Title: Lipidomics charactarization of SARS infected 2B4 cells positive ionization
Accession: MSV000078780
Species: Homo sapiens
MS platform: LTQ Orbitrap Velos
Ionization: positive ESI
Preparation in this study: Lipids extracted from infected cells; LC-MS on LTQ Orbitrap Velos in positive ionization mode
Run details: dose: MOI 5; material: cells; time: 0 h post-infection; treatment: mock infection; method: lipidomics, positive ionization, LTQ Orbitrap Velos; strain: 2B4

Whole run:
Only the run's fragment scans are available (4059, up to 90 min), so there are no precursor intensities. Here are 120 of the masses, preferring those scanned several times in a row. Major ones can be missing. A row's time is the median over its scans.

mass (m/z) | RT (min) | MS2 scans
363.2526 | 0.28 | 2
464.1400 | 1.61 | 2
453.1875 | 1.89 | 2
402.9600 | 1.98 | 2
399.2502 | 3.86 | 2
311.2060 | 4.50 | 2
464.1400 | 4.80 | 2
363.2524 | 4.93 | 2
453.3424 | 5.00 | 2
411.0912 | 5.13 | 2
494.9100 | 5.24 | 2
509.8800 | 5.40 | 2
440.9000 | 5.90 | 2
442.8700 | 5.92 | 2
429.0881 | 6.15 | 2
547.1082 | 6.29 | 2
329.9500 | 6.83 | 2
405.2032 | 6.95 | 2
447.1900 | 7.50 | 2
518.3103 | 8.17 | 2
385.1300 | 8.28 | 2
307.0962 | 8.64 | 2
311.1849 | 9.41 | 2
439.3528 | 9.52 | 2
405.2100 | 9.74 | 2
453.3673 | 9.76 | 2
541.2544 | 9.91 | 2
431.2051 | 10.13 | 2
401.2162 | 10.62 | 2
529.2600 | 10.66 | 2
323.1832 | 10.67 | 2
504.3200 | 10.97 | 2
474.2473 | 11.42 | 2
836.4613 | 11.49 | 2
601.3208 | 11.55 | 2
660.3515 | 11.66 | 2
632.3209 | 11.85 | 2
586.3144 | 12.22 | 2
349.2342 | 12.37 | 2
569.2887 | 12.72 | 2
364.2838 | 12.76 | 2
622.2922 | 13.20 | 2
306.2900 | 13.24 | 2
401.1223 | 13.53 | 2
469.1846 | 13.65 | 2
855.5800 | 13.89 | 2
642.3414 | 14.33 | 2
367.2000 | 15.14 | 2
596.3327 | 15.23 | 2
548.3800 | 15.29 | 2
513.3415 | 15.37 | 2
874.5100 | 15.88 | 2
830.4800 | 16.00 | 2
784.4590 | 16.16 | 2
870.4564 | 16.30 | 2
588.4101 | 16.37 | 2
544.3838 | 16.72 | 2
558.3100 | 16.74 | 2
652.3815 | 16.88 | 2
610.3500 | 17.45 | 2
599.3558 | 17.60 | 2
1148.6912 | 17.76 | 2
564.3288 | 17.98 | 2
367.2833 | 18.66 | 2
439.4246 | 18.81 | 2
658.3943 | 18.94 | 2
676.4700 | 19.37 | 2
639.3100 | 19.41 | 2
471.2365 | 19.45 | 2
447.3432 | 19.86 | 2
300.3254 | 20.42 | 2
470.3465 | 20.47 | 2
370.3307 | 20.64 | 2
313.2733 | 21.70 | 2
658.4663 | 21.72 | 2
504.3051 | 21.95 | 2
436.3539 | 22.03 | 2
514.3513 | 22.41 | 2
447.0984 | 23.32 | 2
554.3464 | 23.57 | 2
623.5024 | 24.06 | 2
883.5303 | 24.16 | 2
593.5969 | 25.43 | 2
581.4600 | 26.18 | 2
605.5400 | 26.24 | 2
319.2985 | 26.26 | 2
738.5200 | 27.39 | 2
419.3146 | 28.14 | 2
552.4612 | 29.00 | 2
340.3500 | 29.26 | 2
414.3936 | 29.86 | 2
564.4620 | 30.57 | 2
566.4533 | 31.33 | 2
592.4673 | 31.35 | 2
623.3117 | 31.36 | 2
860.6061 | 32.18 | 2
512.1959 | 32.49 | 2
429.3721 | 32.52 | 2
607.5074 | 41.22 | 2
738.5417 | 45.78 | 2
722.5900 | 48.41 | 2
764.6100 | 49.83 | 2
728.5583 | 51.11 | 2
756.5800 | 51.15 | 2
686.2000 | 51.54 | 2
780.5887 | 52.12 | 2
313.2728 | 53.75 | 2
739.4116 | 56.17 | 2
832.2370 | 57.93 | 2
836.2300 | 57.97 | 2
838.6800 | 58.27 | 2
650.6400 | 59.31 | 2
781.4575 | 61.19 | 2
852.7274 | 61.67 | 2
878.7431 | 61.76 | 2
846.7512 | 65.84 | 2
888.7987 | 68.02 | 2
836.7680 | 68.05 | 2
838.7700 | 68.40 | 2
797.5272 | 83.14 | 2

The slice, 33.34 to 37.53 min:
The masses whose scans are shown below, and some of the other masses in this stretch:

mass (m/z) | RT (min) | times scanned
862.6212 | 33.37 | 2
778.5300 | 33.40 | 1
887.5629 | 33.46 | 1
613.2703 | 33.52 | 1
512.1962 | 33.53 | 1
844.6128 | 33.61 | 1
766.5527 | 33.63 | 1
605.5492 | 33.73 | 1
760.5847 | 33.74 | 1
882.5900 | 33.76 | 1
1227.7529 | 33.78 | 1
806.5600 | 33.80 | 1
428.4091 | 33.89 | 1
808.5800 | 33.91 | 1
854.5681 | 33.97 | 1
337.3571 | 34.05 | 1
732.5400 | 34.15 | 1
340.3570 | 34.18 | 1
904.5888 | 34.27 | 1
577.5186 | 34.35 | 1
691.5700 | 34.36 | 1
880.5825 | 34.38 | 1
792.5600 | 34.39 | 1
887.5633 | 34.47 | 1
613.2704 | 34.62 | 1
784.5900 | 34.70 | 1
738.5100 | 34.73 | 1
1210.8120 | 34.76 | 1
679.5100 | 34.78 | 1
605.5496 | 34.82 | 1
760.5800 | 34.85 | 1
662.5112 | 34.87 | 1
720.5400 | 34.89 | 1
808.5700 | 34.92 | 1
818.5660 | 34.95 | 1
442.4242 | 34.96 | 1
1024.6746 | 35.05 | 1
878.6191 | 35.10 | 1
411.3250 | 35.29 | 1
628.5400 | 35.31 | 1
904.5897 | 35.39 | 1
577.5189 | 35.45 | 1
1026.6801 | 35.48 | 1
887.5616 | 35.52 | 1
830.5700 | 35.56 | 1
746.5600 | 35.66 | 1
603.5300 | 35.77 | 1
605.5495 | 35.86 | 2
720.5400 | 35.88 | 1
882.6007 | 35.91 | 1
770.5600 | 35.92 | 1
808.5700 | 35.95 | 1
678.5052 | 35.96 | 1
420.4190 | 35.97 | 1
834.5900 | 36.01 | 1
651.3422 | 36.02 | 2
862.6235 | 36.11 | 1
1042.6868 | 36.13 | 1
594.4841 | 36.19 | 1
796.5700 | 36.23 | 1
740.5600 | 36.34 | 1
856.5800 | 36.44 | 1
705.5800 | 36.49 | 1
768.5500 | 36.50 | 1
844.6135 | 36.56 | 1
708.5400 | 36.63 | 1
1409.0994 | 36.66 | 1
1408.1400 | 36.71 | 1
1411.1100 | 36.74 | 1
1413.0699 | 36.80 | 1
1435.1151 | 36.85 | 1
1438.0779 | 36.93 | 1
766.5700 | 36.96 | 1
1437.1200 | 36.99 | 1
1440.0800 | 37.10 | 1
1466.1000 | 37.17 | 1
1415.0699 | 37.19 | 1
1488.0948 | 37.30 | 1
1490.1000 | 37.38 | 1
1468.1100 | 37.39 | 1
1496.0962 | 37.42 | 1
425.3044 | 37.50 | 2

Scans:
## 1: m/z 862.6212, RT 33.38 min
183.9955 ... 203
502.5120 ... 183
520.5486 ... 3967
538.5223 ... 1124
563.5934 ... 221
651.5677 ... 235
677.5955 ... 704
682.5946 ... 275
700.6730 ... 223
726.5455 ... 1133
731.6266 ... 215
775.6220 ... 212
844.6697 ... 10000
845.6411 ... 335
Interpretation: Ion formula probably C46H88NO13+. A better scan would help confirm this. Much of the strong signal is not assigned to this ion.

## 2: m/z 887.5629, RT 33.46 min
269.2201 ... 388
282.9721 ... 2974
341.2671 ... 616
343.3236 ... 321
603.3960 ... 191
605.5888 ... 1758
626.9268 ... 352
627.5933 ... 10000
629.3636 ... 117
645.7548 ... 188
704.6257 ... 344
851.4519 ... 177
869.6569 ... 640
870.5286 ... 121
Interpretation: C47H84O13P+; most likely C47H83O13P as [M+H]+. No structure assigned. (p = 0.77) Class: Glycerophospholipids. A better scan would help confirm this.

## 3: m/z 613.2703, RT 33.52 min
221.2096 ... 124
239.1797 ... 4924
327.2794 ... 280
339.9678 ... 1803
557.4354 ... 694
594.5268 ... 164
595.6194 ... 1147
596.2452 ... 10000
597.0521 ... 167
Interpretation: Losses from the precursor: NH3 to 596.2452. Tentative formulas, best first: C27H41N4O12+ 0.34; C33H44BrF2N4+ 0.14.

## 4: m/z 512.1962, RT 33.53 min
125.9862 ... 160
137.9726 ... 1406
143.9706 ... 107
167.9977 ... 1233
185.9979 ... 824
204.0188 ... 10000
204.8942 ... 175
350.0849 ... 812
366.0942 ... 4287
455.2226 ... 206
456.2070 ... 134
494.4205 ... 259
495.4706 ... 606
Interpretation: Ion formula C20H34NO14+; adduct and structure open. A better scan would help confirm this.

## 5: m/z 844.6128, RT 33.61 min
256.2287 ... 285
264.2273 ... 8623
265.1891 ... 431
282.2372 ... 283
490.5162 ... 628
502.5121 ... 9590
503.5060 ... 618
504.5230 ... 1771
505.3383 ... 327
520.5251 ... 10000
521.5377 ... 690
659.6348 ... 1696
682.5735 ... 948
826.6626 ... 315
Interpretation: Ion formula C46H86NO12+; adduct and structure open. A better scan would help confirm this.

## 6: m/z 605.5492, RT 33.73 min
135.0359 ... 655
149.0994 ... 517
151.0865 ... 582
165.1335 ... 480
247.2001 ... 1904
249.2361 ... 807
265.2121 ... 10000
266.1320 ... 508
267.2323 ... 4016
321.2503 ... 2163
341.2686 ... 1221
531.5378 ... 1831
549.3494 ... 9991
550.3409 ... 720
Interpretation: Ion formula probably C39H73O4+. Much of the strong signal is not assigned to this ion.

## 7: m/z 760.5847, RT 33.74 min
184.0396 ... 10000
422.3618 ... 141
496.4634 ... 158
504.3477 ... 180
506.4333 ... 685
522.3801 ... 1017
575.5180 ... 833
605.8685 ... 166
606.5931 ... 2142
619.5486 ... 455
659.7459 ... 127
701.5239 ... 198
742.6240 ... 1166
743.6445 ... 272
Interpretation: Ion formula probably C42H83NO8P+. (p = 0.70) Class: Glycerophospholipids.

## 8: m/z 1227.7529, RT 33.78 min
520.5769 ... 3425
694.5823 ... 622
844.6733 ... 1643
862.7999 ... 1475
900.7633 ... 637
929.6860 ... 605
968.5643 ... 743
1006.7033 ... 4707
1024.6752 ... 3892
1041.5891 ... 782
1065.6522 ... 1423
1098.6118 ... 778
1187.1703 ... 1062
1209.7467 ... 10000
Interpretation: Losses from the precursor: H2O to 1209.7467, C8H13NO5 to 1024.6752.

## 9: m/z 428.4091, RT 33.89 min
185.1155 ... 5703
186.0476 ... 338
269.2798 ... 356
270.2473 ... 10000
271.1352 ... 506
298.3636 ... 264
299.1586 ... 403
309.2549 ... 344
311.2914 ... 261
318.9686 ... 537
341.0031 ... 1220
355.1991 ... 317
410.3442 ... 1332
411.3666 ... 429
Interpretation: Ion formula probably C26H54NO3+.

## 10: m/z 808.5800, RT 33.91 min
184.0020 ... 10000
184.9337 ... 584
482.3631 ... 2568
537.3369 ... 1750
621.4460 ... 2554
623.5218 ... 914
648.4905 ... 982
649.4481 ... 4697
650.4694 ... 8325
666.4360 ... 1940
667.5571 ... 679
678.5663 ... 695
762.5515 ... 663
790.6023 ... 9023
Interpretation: Tentatively the lipid PC 38:5 (C46H82NO8P, [M+H]+).

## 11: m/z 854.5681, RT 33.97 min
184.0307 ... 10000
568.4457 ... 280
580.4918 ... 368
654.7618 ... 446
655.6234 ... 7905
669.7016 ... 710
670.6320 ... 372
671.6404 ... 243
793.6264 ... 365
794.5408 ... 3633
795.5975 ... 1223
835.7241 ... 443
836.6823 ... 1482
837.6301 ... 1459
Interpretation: Ion formula probably C50H81NO8P+.

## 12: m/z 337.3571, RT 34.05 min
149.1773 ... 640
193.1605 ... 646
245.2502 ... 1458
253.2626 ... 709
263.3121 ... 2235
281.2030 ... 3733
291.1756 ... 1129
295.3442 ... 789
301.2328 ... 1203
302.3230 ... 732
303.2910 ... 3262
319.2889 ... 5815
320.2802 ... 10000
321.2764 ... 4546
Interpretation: Ion formula probably C22H45N2+. Much of the strong signal is not assigned to this ion.

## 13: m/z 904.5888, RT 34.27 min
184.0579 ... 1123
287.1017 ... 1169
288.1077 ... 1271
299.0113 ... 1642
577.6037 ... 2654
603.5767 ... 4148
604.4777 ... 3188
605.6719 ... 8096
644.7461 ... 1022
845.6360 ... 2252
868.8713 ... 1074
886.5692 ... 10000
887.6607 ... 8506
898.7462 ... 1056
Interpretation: Ion formula probably C47H87NO13P+. A better scan would help confirm this.

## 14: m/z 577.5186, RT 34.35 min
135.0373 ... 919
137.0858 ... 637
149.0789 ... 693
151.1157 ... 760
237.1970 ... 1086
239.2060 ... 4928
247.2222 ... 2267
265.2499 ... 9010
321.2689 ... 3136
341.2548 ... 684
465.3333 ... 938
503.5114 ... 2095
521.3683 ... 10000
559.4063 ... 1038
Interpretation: Ion formula C37H69O4+; adduct and structure open. A better scan would help confirm this. Much of the strong signal is not assigned to this ion.

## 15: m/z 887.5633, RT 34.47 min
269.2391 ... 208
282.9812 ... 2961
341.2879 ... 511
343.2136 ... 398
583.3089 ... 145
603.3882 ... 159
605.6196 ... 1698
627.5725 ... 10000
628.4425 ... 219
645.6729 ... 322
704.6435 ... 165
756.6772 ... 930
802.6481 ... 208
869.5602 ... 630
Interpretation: C45H85NaO13P+; most likely C45H85O13P as [M+Na]+. No structure assigned. A better scan would help confirm this. (p = 0.75)

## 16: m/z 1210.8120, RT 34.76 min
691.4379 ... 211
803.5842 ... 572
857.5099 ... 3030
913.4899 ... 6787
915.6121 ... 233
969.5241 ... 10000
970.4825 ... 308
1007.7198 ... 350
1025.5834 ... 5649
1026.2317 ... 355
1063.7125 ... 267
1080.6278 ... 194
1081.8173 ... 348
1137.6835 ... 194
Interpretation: Ion formula probably C61H109N11NaO12+.

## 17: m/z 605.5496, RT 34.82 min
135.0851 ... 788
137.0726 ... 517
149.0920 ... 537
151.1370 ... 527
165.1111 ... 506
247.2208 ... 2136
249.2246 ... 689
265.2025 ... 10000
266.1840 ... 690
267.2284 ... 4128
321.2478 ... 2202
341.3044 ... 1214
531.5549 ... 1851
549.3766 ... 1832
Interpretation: Ion formula probably C39H73O4+.

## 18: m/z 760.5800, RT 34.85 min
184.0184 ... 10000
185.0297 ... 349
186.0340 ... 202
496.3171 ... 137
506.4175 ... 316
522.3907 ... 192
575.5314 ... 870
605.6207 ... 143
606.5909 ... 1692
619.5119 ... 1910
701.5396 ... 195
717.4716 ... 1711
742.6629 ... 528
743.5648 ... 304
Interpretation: Ion formula probably C42H83NO8P+. Much of the strong signal is not assigned to this ion.

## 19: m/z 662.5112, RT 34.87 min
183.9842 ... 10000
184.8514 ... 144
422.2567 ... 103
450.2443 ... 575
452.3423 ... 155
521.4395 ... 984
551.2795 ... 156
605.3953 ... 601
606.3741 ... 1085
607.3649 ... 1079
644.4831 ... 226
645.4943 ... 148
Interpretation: Ion formula probably C36H73NO7P+. A better scan would help confirm this. Much of the strong signal is not assigned to this ion.

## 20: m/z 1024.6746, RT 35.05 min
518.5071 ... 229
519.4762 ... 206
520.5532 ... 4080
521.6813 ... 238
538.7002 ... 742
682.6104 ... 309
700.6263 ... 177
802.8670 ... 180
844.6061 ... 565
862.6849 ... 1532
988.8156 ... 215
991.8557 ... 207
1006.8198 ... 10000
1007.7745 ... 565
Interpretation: Ion formula probably C52H98NO18+. A better scan would help confirm this. Much of the strong signal is not assigned to this ion.

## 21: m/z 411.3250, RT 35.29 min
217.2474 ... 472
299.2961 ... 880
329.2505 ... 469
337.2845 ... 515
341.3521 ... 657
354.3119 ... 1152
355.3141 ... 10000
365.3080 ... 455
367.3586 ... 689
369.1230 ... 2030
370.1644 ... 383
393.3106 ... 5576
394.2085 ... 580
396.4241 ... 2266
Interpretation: Ion formula probably C28H43O2+. A better scan would help confirm this.

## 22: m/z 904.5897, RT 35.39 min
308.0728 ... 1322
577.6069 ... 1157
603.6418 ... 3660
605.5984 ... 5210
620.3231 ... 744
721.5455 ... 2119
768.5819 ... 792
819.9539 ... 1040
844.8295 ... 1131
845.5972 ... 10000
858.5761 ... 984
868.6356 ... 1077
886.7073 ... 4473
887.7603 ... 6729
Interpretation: Ion formula probably C47H87NO13P+.

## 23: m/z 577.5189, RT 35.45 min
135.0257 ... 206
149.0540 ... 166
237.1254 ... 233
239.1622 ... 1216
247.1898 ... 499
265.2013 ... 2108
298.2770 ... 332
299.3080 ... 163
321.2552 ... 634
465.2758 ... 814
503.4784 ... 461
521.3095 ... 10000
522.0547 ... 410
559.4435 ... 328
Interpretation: Ion formula probably C37H69O4+. A better scan would help confirm this. Much of the strong signal is not assigned to this ion.

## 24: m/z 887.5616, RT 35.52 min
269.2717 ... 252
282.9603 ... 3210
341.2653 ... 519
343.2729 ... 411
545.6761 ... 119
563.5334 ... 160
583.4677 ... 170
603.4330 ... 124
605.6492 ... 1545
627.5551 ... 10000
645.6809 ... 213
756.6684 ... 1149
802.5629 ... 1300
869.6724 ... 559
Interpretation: Likely the lipid PI 38:4 (C47H83O13P, [M+H]+). A better scan would help confirm this. (p = 0.73)

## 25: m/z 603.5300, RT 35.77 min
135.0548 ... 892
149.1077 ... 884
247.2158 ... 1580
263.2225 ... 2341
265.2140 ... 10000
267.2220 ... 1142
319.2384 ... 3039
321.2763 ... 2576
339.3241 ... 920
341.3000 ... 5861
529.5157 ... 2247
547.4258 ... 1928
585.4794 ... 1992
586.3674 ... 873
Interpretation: Ion formula probably C39H71O4+. A better scan would help confirm this.

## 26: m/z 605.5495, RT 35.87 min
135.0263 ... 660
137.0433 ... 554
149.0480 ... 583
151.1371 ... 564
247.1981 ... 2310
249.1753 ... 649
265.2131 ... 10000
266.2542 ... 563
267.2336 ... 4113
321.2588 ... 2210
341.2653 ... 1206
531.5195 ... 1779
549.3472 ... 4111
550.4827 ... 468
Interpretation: Ion formula C39H73O4+; adduct and structure open. A better scan would help confirm this.

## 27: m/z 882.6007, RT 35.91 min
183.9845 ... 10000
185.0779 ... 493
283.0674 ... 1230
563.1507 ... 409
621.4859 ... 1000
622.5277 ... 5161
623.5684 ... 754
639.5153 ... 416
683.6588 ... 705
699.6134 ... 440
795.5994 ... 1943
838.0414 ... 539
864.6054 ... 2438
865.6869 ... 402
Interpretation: Ion formula probably C52H85NO8P+. A better scan would help confirm this. Much of the strong signal is not assigned to this ion.

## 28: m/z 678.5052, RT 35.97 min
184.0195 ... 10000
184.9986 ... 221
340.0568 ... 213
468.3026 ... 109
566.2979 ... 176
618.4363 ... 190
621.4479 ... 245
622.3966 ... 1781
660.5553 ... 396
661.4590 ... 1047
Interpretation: Ion formula C36H73NO8P+; adduct and structure open. A better scan would help confirm this. Much of the strong signal is not assigned to this ion.

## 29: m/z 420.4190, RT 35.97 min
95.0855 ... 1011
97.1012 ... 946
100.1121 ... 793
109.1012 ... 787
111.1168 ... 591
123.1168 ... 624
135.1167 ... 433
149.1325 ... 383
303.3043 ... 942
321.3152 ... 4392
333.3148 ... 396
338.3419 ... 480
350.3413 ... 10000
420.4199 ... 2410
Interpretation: C28H54NO+; most likely C28H53NO as [M+H]+. No structure assigned. (p = 0.73)

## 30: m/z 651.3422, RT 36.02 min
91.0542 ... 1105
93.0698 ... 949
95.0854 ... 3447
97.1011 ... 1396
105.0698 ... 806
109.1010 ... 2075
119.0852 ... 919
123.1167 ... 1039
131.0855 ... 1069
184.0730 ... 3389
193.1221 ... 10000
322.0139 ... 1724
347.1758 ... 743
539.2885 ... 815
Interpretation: Small ions: 131.0855 C10H11+, 109.1010 C8H13+, 97.1011 C7H13+, 95.0854 C7H11+, 91.0542 C7H7+.

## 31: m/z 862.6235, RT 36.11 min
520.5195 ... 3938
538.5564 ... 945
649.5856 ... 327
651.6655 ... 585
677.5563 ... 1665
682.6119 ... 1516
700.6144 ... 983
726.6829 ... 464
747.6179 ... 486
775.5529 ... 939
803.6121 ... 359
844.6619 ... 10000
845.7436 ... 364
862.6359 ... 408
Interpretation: Ion formula probably C46H88NO13+. A better scan would help confirm this. Much of the strong signal is not assigned to this ion.

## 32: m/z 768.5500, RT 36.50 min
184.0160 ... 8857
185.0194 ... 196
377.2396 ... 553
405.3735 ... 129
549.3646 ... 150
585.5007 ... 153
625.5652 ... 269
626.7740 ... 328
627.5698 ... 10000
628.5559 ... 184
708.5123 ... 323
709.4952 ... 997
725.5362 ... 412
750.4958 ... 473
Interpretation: Ion formula probably C43H79NO8P+. A better scan would help confirm this. (p = 0.69)

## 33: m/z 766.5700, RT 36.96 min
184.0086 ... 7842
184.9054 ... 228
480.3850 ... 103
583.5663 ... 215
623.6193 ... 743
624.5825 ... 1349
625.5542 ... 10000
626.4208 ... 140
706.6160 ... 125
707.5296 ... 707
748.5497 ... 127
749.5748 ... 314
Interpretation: Losses from the precursor: C2H8NO4P to 625.5542. Ion formula probably C44H81NO7P+. (p = 0.62)

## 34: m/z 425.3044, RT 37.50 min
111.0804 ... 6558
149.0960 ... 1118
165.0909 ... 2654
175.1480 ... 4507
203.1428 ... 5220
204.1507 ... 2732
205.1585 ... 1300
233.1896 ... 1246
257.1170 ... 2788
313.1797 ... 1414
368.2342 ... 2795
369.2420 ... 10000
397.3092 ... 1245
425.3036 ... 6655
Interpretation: The ion is best explained as C28H41O3+.

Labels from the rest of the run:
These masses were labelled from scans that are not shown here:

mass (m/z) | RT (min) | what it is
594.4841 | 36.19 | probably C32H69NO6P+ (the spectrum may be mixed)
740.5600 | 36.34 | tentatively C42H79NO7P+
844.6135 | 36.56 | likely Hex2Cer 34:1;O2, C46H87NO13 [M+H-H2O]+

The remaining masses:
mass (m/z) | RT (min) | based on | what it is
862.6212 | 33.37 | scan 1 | tentatively C46H88NO13+ (the spectrum may be mixed)
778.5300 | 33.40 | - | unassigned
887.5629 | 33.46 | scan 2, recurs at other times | probably C47H83O13P [M+H]+ (perhaps background, or a peak's tail)
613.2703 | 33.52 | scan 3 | unassigned
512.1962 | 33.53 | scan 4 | probably C20H34NO14+
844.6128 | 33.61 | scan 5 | probably C46H86NO12+
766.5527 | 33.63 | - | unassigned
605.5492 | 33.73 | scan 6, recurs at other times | tentatively C39H73O4+ (the spectrum may be mixed) (perhaps background, or a peak's tail)
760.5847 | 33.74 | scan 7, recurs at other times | tentatively C42H83NO8P+ (perhaps background, or a peak's tail)
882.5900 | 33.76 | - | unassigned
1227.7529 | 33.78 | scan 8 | unassigned
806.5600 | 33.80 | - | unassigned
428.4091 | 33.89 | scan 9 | tentatively C26H54NO3+
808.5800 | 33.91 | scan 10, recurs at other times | tentatively PC 38:5, C46H82NO8P [M+H]+ (perhaps background, or a peak's tail)
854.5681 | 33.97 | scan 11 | tentatively C50H81NO8P+
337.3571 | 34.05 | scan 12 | tentatively C22H45N2+ (the spectrum may be mixed)
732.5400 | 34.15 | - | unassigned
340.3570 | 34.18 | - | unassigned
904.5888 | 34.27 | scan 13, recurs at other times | tentatively C47H87NO13P+ (perhaps background, or a peak's tail)
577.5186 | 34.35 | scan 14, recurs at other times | probably C37H69O4+ (the spectrum may be mixed) (perhaps background, or a peak's tail)
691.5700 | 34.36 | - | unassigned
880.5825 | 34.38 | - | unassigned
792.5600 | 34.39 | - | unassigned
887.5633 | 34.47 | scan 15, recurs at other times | probably C45H85O13P [M+Na]+ (perhaps background, or a peak's tail)
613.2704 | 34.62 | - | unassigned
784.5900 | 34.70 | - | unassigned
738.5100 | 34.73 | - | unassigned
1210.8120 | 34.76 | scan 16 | tentatively C61H109N11NaO12+
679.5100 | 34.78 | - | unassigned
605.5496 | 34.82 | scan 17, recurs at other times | tentatively C39H73O4+ (perhaps background, or a peak's tail)
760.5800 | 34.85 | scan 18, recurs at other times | tentatively C42H83NO8P+ (the spectrum may be mixed) (perhaps background, or a peak's tail)
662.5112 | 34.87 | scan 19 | tentatively C36H73NO7P+ (the spectrum may be mixed)
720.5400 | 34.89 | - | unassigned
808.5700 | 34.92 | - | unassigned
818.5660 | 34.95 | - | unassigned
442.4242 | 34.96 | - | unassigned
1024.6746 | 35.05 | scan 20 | tentatively C52H98NO18+ (the spectrum may be mixed)
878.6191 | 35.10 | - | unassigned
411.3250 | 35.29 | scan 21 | tentatively C28H43O2+
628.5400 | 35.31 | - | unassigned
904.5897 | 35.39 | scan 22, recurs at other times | tentatively C47H87NO13P+ (perhaps background, or a peak's tail)
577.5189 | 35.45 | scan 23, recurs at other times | tentatively C37H69O4+ (the spectrum may be mixed) (perhaps background, or a peak's tail)
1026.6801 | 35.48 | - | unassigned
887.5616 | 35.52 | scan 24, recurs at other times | likely PI 38:4, C47H83O13P [M+H]+ (perhaps background, or a peak's tail)
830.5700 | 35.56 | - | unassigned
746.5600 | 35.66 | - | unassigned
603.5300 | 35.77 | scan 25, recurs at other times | tentatively C39H71O4+ (perhaps background, or a peak's tail)
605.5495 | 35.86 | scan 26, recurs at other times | probably C39H73O4+ (perhaps background, or a peak's tail)
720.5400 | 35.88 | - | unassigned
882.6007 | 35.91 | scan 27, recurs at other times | tentatively C52H85NO8P+ (the spectrum may be mixed) (perhaps background, or a peak's tail)
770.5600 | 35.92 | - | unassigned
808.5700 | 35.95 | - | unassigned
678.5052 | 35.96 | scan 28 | probably C36H73NO8P+ (the spectrum may be mixed)
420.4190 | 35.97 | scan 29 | probably C28H53NO [M+H]+
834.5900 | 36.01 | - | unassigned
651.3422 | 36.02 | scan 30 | unassigned
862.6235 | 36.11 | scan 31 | tentatively C46H88NO13+ (the spectrum may be mixed)
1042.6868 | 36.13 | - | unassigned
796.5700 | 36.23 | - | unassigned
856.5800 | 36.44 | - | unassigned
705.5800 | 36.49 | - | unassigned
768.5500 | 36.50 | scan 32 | tentatively C43H79NO8P+
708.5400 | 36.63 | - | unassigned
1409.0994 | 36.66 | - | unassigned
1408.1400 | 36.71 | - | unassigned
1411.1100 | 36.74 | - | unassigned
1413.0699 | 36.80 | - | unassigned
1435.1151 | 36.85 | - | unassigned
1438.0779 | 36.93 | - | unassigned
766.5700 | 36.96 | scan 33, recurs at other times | tentatively C44H81NO7P+ (perhaps background, or a peak's tail)
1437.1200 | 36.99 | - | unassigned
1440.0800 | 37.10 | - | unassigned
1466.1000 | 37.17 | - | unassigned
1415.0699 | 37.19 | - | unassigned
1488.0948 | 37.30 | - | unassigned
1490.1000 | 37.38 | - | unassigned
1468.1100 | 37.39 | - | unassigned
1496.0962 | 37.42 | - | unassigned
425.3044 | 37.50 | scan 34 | C28H41O3+